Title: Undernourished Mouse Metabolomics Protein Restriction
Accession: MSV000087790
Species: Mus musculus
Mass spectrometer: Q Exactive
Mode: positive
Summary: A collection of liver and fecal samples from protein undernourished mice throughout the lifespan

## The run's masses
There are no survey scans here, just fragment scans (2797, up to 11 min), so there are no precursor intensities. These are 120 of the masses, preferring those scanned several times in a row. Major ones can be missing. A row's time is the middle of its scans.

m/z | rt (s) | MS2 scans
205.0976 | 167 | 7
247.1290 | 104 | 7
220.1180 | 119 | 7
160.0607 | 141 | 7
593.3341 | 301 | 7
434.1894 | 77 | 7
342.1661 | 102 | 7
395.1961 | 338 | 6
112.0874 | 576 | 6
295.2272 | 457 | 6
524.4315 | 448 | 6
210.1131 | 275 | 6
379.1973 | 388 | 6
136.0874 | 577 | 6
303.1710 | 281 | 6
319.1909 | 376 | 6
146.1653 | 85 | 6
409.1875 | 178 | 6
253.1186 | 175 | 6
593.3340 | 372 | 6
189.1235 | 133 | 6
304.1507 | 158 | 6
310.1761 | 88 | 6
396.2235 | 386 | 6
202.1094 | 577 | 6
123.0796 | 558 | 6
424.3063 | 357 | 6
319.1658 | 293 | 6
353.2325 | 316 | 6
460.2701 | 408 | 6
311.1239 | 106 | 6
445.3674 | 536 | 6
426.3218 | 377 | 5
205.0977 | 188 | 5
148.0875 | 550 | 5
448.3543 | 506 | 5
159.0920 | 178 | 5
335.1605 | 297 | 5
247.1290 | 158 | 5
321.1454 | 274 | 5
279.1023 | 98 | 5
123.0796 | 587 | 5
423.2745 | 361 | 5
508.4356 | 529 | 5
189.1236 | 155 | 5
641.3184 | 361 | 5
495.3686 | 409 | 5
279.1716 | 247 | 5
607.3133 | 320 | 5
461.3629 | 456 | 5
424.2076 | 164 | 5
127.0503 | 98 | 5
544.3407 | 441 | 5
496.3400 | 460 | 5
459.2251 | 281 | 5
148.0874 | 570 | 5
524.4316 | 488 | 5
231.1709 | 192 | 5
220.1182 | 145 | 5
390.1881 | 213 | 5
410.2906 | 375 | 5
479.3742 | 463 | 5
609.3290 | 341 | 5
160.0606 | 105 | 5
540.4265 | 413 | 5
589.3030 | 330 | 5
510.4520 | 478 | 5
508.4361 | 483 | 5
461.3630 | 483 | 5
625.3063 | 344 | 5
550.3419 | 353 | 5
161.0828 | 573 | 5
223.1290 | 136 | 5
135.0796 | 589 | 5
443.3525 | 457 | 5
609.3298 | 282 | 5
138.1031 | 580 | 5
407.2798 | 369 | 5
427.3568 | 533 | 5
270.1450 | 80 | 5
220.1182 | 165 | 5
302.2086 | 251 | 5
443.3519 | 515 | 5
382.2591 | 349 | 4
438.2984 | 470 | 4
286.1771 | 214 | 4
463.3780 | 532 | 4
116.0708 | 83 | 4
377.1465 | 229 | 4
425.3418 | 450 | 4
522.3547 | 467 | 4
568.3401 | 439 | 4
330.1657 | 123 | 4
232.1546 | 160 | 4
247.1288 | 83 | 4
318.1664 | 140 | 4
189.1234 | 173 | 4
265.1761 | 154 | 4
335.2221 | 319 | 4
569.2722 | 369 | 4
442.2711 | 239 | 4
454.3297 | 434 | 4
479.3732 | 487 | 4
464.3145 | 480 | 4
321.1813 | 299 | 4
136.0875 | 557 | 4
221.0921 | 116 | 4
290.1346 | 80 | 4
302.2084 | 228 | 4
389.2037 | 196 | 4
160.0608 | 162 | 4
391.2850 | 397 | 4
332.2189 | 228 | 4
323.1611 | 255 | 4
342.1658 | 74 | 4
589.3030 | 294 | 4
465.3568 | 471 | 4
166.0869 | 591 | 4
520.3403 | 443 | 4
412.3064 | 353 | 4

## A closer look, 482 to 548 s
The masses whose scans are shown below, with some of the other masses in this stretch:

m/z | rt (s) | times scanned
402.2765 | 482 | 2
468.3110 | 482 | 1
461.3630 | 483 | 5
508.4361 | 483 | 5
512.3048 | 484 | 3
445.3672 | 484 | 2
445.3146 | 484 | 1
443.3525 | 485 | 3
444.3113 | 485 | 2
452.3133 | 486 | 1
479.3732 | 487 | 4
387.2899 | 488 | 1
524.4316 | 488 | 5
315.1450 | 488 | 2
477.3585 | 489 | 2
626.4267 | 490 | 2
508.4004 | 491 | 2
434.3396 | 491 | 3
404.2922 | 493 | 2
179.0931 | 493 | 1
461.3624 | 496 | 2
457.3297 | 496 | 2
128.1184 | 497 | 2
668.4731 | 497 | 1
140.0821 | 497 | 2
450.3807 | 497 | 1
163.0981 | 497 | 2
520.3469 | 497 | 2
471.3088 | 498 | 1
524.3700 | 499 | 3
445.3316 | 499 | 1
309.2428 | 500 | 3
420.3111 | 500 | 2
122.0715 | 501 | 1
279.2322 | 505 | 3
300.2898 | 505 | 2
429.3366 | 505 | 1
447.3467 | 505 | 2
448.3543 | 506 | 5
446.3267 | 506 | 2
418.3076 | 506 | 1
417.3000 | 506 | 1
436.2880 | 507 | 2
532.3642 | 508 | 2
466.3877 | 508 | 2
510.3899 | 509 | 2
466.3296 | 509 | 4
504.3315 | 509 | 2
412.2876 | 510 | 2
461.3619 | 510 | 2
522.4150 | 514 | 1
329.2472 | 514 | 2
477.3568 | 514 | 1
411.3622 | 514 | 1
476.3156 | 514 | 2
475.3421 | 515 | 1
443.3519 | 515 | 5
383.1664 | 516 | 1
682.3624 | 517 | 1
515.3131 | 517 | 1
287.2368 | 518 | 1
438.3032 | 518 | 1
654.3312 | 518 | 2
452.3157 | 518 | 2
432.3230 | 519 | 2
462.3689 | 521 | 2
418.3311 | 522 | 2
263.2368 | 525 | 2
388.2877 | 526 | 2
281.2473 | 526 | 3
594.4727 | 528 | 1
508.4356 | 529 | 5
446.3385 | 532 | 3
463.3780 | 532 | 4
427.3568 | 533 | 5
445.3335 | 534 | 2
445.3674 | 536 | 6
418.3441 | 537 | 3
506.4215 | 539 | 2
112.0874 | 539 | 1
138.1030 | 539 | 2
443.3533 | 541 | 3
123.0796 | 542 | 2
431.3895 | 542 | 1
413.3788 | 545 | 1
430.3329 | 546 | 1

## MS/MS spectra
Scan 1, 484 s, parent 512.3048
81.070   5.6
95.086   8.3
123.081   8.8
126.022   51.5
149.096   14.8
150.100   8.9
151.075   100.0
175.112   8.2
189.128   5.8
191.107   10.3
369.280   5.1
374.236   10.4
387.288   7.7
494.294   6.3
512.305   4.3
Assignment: Likely formula C27H45NO6S ([M+H]+, ion C27H46NO6S+).
Structure candidates for C27H45NO6S [M+H]+, most likely first: Cc1c(O)cc2c(c1C)OC(C)(CCCC(C)CCCC(C)CCC(=O)NCCS(=O)(=O)O)CC2 (in silico), p=17%; something else, p=83%

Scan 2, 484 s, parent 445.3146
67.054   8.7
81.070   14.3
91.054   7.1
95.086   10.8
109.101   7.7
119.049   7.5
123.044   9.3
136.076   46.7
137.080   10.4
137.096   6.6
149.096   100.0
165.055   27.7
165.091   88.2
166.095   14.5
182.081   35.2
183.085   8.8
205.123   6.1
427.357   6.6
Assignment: [M+H]+ of FA 18:2 amide of tyrosine, C27H41NO4. What was isolated is the M+1 isotope of that ion.

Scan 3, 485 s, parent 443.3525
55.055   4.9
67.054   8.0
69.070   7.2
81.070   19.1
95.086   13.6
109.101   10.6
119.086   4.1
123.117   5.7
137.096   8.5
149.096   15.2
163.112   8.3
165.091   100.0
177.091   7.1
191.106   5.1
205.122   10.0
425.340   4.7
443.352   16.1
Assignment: Composition C29H47O3+; not identified further. Class: Prenol lipids.

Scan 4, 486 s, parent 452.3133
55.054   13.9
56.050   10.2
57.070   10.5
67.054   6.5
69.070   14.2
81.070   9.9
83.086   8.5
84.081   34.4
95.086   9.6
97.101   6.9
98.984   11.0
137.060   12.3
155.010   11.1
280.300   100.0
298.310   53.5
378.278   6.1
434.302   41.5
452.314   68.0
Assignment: Assigned product ions: 434.302 C22H45NO5P+, 298.310 C19H40NO+, 280.300 C19H38N+, 84.081 C5H10N+. [M+H]+ of LPE O-17:1, C22H46NO6P.

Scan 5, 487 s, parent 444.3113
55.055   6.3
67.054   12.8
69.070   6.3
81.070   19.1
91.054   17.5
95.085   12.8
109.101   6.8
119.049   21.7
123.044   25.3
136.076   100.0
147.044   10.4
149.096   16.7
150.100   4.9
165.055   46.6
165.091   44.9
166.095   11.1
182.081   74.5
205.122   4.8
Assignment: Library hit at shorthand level: FA 18:2 amide of tyrosine | C27H41NO4 | [M+H]+. The chain is known only by its carbons and double bonds. Compound class: N-acyl amide.

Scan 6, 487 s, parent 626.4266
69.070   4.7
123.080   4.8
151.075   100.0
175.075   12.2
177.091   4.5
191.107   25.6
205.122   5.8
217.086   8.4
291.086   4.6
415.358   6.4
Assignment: Likely formula C34H56O9 ([M+NH4]+, ion C34H60NO9+). Class: Prenol lipids.

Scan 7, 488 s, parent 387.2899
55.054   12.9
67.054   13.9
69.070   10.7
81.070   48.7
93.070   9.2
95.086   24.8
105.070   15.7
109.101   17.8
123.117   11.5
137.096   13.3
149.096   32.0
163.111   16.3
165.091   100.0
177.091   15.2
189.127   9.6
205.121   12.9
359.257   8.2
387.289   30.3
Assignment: Composition C25H39O3+; not identified further.

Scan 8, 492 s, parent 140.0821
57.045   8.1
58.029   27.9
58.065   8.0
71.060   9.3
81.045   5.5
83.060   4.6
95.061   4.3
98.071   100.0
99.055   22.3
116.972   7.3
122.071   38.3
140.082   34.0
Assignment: Fragments: 122.071 C6H8N3+, 99.055 C4H7N2O+, 98.071 C4H8N3+, 71.060 C3H7N2+, 58.029 C2H4NO+, 57.045 C2H5N2+. Likely formula C6H9N3O ([M+H]+, ion C6H10N3O+).

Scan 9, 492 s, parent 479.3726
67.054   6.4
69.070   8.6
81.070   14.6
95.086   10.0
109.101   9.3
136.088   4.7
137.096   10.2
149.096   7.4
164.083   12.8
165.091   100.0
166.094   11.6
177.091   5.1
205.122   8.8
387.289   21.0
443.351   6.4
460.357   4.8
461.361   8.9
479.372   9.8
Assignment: Likely formula C29H50O5 ([M+H]+, ion C29H51O5+). Class: Prenol lipids.

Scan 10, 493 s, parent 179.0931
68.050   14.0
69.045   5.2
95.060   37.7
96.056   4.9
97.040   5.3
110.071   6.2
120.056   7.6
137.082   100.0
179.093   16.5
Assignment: Composition C8H11N4O+; not identified further.

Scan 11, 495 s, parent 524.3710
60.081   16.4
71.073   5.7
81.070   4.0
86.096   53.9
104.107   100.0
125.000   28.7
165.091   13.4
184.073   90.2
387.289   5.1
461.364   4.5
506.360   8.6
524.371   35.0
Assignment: Assigned product ions: 184.073 C5H15NO4P+, 104.107 C5H14NO+, 86.096 C5H12N+. LPC 18:0, C26H54NO7P, [M+H]+; lysophosphatidylcholine by its class-specific fragments.

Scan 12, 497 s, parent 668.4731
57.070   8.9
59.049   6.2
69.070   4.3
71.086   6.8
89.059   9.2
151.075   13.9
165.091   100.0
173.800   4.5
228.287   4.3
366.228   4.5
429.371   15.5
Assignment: Formula candidates: C37H66NO9+ 0.75. Under C37H66NO9+: assigned ions: 429.371 C29H49O2+, 165.091 C10H13O2+, 151.075 C9H11O2+, 71.086 C5H11+, 59.049 C3H7O+, 57.070 C4H9+. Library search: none.

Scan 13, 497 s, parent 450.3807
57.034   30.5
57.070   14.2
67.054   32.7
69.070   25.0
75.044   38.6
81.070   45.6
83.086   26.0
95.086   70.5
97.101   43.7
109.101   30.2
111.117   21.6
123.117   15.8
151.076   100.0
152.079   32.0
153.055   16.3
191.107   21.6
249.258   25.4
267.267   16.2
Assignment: Likely formula C24H48O6 ([M+NH4]+, ion C24H52NO6+).

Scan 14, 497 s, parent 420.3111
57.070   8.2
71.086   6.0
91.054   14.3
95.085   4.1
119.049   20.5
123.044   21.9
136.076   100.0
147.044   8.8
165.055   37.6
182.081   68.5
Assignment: Level 2: Tyr-C16:0 | C25H41NO4 | [M+H]+ | C(CCCCCCCCCCCCCC)C(=O)NC(Cc1ccc(O)cc1)C(=O)O Chain isomers are possible. Class: Organic acids and derivatives > Carboxylic acids and derivatives.

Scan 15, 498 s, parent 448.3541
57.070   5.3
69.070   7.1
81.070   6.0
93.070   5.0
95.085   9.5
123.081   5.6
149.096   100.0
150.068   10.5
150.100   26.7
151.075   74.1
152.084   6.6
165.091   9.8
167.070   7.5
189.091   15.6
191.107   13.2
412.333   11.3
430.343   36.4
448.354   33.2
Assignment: Formula only (level 4): C26H45N3O3, [M+H]+.

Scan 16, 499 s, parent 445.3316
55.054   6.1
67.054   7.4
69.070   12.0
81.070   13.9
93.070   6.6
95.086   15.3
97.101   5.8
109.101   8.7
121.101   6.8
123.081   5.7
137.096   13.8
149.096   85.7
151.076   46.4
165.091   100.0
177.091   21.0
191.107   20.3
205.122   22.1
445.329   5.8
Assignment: Peaks explained: 205.122 C13H17O2+, 191.107 C12H15O2+, 177.091 C11H13O2+, 165.091 C10H13O2+, 151.076 C9H11O2+, 149.096 C10H13O+. Composition C28H45O4+; not identified further. Class: Prenol lipids.

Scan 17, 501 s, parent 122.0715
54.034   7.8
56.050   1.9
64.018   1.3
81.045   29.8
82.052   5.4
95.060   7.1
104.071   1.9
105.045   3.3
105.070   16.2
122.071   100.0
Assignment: Composition C6H8N3+; not identified further.

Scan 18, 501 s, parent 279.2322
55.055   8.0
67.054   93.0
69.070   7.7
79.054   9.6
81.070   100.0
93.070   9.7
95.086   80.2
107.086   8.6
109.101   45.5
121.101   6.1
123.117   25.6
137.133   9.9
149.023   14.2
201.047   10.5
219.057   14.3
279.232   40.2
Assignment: Fragment formulas: 137.133 C10H17+, 123.117 C9H15+, 109.101 C8H13+, 95.086 C7H11+, 81.070 C6H9+, 67.054 C5H7+. Composition C18H31O2+; not identified further. Class: Fatty Acyls.

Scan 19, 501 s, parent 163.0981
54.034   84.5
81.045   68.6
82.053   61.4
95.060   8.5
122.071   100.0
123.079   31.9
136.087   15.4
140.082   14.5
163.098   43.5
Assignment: Fragments: 122.071 C6H8N3+, 81.045 C4H5N2+, 54.034 C3H4N+. Composition C8H11N4+; not identified further.

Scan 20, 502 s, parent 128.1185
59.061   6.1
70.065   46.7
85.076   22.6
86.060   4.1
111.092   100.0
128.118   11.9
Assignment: Fragments: 111.092 C6H11N2+, 85.076 C4H9N2+, 70.065 C4H8N+, 59.061 C2H7N2+. Composition C6H14N3+; not identified further.
Structure candidates for C6H13N3 [M+H]+, most likely first: (2-methyl-1,4,5,6-tetrahydropyrimidin-6-yl)methanamine, CC1=NCCC(CN)N1, p=10%; 3-(3-aminopropylamino)propanenitrile, N#CCCNCCCN, p=6%; something else, p=84%

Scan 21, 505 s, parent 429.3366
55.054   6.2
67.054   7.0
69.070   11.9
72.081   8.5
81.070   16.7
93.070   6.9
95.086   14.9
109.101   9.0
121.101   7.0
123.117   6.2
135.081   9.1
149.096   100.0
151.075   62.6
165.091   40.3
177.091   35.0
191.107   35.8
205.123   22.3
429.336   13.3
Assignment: Composition C28H45O3+; not identified further. Class: Prenol lipids.
Structure candidates for C28H44O3 [M+H]+, most likely first: CC(C)=CCCC(C)=CCCC(C)=CCCC(C)(O)CCc1c(C)c(O)cc(C)c1O, p=6%; CC(C)=CCCC(C)=CCCC(C)=CCCC(C)(O)CCc1cc(O)c(C)c(C)c1O, p=5%; CC(=CCCC1(C)CCc2cc(O)c(C)c(C)c2O1)CCC=C(C)CCCC(C)CO (in silico), p=3%; something else, p=86%

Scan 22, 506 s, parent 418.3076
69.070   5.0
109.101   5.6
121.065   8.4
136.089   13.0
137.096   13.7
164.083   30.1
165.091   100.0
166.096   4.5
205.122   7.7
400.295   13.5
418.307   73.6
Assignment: Level 4: C24H39N3O3 | [M+H]+.

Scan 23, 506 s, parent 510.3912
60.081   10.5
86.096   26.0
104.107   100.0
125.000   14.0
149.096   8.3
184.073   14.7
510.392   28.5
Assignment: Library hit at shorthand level: LPC O-18:0 | C26H56NO6P | [M+H]+. The spectrum gives chain length, not branching or attachment site. Belongs to ether lysophosphatidylcholine.

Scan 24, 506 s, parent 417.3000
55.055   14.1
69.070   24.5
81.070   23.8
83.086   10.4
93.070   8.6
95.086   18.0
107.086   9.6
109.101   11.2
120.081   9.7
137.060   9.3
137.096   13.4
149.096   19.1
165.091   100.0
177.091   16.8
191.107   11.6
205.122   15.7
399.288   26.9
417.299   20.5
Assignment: Assigned ions: 399.288 C26H39O3+, 165.091 C10H13O2+, 69.070 C5H9+. Composition C26H41O4+; not identified further. Class: Prenol lipids.

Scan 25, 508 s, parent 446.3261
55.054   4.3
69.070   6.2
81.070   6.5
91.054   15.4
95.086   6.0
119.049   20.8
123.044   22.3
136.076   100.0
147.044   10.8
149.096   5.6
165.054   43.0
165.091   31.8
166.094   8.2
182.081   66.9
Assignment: Fragment formulas: 182.081 C9H12NO3+, 136.076 C8H10NO+. Composition C27H44NO4+; not identified further. Class: Carboxylic acids and derivatives.

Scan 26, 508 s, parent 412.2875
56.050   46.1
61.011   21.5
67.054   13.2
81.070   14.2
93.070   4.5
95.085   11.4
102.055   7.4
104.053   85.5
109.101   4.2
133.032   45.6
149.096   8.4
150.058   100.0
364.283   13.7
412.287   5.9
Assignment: Assigned product ions: 150.058 C5H12NO2S+, 133.032 C5H9O2S+, 104.053 C4H10NS+, 56.050 C3H6N+. Lipid FA 18:2 amide of methionine (C23H41NO3S, [M+H]+), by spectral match. Class: N-acyl amide.

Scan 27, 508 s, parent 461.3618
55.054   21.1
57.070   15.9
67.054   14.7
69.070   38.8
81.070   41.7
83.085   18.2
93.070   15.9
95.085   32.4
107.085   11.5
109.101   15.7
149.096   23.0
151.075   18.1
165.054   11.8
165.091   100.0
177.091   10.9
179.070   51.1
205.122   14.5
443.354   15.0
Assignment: Fragments: 179.070 C10H11O3+, 165.091 C10H13O2+. Composition C29H49O4+; not identified further. Class: Prenol lipids.

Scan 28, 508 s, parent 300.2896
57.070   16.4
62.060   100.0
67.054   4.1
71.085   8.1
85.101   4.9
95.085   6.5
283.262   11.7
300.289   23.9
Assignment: C18H37NO2, seen as [M+H]+. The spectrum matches Palmitoylethanolamide, CCCCCCCCCCCCCCCC(=O)NCCO (MSI level 2). Shorthand NAE 16:0. Chain isomers are possible. (Organic acids and derivatives > Carboximidic acids and derivatives)

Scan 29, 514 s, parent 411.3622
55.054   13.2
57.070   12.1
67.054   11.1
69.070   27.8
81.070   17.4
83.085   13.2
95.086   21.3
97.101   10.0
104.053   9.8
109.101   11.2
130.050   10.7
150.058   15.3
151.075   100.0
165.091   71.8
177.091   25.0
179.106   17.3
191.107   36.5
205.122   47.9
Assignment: Small ions: 95.086 C7H11+, 83.085 C6H11+, 81.070 C6H9+, 69.070 C5H9+, 55.054 C4H7+. No formula scored well. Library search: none.

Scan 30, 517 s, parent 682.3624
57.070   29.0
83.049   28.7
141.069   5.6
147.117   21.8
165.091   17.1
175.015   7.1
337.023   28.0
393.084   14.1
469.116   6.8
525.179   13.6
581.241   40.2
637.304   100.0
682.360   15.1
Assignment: Neutral losses: C2H7N to 637.304. Small ions: 147.117 C11H15+, 141.069 C11H9+, 57.070 C4H9+. Formula candidates: C35H56NO10S+ 0.15. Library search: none.

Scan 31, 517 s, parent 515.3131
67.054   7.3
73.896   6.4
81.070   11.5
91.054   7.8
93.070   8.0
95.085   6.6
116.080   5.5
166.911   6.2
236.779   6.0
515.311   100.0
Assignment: Tentative composition C29H48KO5+. Another ion of the same compound would help confirm this.

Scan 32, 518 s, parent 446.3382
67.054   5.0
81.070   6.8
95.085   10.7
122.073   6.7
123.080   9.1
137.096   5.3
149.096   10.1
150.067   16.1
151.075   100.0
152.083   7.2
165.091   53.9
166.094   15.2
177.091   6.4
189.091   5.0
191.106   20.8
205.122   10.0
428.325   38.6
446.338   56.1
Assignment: Small ions: 149.096 C10H13O+, 137.096 C9H13O+, 95.085 C7H11+, 81.070 C6H9+. No formula scored well. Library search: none.

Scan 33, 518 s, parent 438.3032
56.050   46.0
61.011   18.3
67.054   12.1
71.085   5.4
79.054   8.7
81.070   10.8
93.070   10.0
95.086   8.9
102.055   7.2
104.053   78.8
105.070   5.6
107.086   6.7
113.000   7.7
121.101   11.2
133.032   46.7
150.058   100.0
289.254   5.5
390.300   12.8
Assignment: Neutral losses: CH4S to 390.300. Assigned product ions: 150.058 C5H12NO2S+, 133.032 C5H9O2S+, 104.053 C4H10NS+, 56.050 C3H6N+. Likely the lipid FA 20:3 amide of methionine (C25H43NO3S, [M+H]+).

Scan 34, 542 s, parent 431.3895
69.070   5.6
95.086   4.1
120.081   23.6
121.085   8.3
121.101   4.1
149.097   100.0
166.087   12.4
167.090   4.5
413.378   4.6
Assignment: Small ions: 149.097 C10H13O+, 69.070 C5H9+. Formula candidates: C29H51O2+ 0.89. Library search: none.

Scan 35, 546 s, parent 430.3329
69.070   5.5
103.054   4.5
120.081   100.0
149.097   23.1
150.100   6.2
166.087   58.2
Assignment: Likely formula C27H43NO3 ([M+H]+, ion C27H44NO3+). Class: Carboxylic acids and derivatives.

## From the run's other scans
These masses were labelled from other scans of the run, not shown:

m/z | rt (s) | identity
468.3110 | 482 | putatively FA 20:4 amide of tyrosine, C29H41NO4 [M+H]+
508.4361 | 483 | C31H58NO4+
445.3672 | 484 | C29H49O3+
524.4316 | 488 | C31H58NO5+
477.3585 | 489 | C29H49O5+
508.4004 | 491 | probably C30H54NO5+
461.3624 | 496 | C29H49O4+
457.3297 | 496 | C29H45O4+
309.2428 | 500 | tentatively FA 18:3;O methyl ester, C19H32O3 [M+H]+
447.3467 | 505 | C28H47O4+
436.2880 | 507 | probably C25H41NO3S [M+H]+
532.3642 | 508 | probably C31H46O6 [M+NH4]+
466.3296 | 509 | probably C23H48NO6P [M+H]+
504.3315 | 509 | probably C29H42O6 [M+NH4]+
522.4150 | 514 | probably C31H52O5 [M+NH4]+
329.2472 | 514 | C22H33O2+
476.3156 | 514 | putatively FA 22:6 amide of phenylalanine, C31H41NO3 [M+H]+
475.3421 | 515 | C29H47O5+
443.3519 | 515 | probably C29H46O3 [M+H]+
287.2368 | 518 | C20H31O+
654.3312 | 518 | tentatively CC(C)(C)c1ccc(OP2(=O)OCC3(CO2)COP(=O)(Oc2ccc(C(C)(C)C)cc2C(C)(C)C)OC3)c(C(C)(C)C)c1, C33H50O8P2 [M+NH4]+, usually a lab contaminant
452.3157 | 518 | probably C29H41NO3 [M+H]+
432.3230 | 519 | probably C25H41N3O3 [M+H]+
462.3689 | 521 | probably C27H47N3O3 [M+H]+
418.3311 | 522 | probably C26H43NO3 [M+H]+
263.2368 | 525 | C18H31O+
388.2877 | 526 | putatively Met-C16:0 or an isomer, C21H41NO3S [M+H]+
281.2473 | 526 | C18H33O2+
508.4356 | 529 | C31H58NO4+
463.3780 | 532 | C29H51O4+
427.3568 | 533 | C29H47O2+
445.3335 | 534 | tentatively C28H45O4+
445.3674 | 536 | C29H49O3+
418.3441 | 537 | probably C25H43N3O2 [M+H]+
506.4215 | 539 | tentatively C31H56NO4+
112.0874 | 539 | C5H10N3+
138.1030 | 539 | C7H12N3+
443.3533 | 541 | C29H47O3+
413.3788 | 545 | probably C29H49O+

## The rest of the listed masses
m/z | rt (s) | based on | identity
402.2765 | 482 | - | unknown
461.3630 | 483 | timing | probably [M+H-H2O]+ of the molecule that gives 479.3732 (C29H50O5)
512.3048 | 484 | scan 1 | probably C27H45NO6S [M+H]+
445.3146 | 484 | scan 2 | perhaps an isotope peak of C27H42NO4+
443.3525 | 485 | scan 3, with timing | probably [M+H-2H2O]+ of the molecule that gives 479.3732 (C29H50O5)
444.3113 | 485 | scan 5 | putatively FA 18:2 amide of tyrosine, C27H41NO4 [M+H]+
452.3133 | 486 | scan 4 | LPE O-17:1, C22H46NO6P [M+H]+
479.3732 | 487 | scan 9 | probably C29H50O5 [M+H]+
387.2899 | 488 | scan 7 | C25H39O3+
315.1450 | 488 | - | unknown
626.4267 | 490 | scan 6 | probably C34H56O9 [M+NH4]+
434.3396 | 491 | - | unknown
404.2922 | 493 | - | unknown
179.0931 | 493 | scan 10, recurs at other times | C8H11N4O+ (perhaps background, or a peak's tail)
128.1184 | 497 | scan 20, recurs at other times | C6H14N3+ (perhaps background, or a peak's tail)
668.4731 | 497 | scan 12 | unknown
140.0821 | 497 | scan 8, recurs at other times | probably C6H9N3O [M+H]+ (perhaps background, or a peak's tail)
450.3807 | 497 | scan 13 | probably C24H48O6 [M+NH4]+
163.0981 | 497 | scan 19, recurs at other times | C8H11N4+ (perhaps background, or a peak's tail)
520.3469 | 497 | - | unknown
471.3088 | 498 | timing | probably [M+K]+ of the molecule that gives 450.3807 (C24H48O6)
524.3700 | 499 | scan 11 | LPC 18:0, C26H54NO7P [M+H]+
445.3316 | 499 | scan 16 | C28H45O4+
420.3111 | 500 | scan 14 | putatively Tyr-C16:0 or an isomer, C25H41NO4 [M+H]+
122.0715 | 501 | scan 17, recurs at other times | C6H8N3+ (perhaps background, or a peak's tail)
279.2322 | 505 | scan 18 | C18H31O2+
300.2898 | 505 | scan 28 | putatively Palmitoylethanolamide or an isomer, C18H37NO2 [M+H]+
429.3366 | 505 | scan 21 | C28H45O3+
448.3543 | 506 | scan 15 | probably C26H45N3O3 [M+H]+
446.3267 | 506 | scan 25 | C27H44NO4+
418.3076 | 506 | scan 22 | probably C24H39N3O3 [M+H]+
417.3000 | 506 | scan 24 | C26H41O4+
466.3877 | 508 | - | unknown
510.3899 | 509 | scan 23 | putatively LPC O-18:0, C26H56NO6P [M+H]+
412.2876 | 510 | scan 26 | putatively FA 18:2 amide of methionine, C23H41NO3S [M+H]+
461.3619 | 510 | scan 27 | C29H49O4+
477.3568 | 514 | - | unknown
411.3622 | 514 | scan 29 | unknown
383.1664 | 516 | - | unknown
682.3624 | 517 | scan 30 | unknown
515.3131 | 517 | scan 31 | tentatively C29H48KO5+
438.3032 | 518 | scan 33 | likely FA 20:3 amide of methionine, C25H43NO3S [M+H]+
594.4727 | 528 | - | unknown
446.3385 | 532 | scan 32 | unknown
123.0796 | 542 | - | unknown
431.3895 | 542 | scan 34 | unknown
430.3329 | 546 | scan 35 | probably C27H43NO3 [M+H]+

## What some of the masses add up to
- At 487 s, 3 masses probably come from one molecule, C29H50O5: 479.3732 [M+H]+, 461.3630 [M+H-H2O]+ and 443.3525 [M+H-2H2O]+.
- At 497 s, 2 masses probably come from one molecule, C24H48O6: 450.3807 [M+NH4]+ and 471.3088 [M+K]+.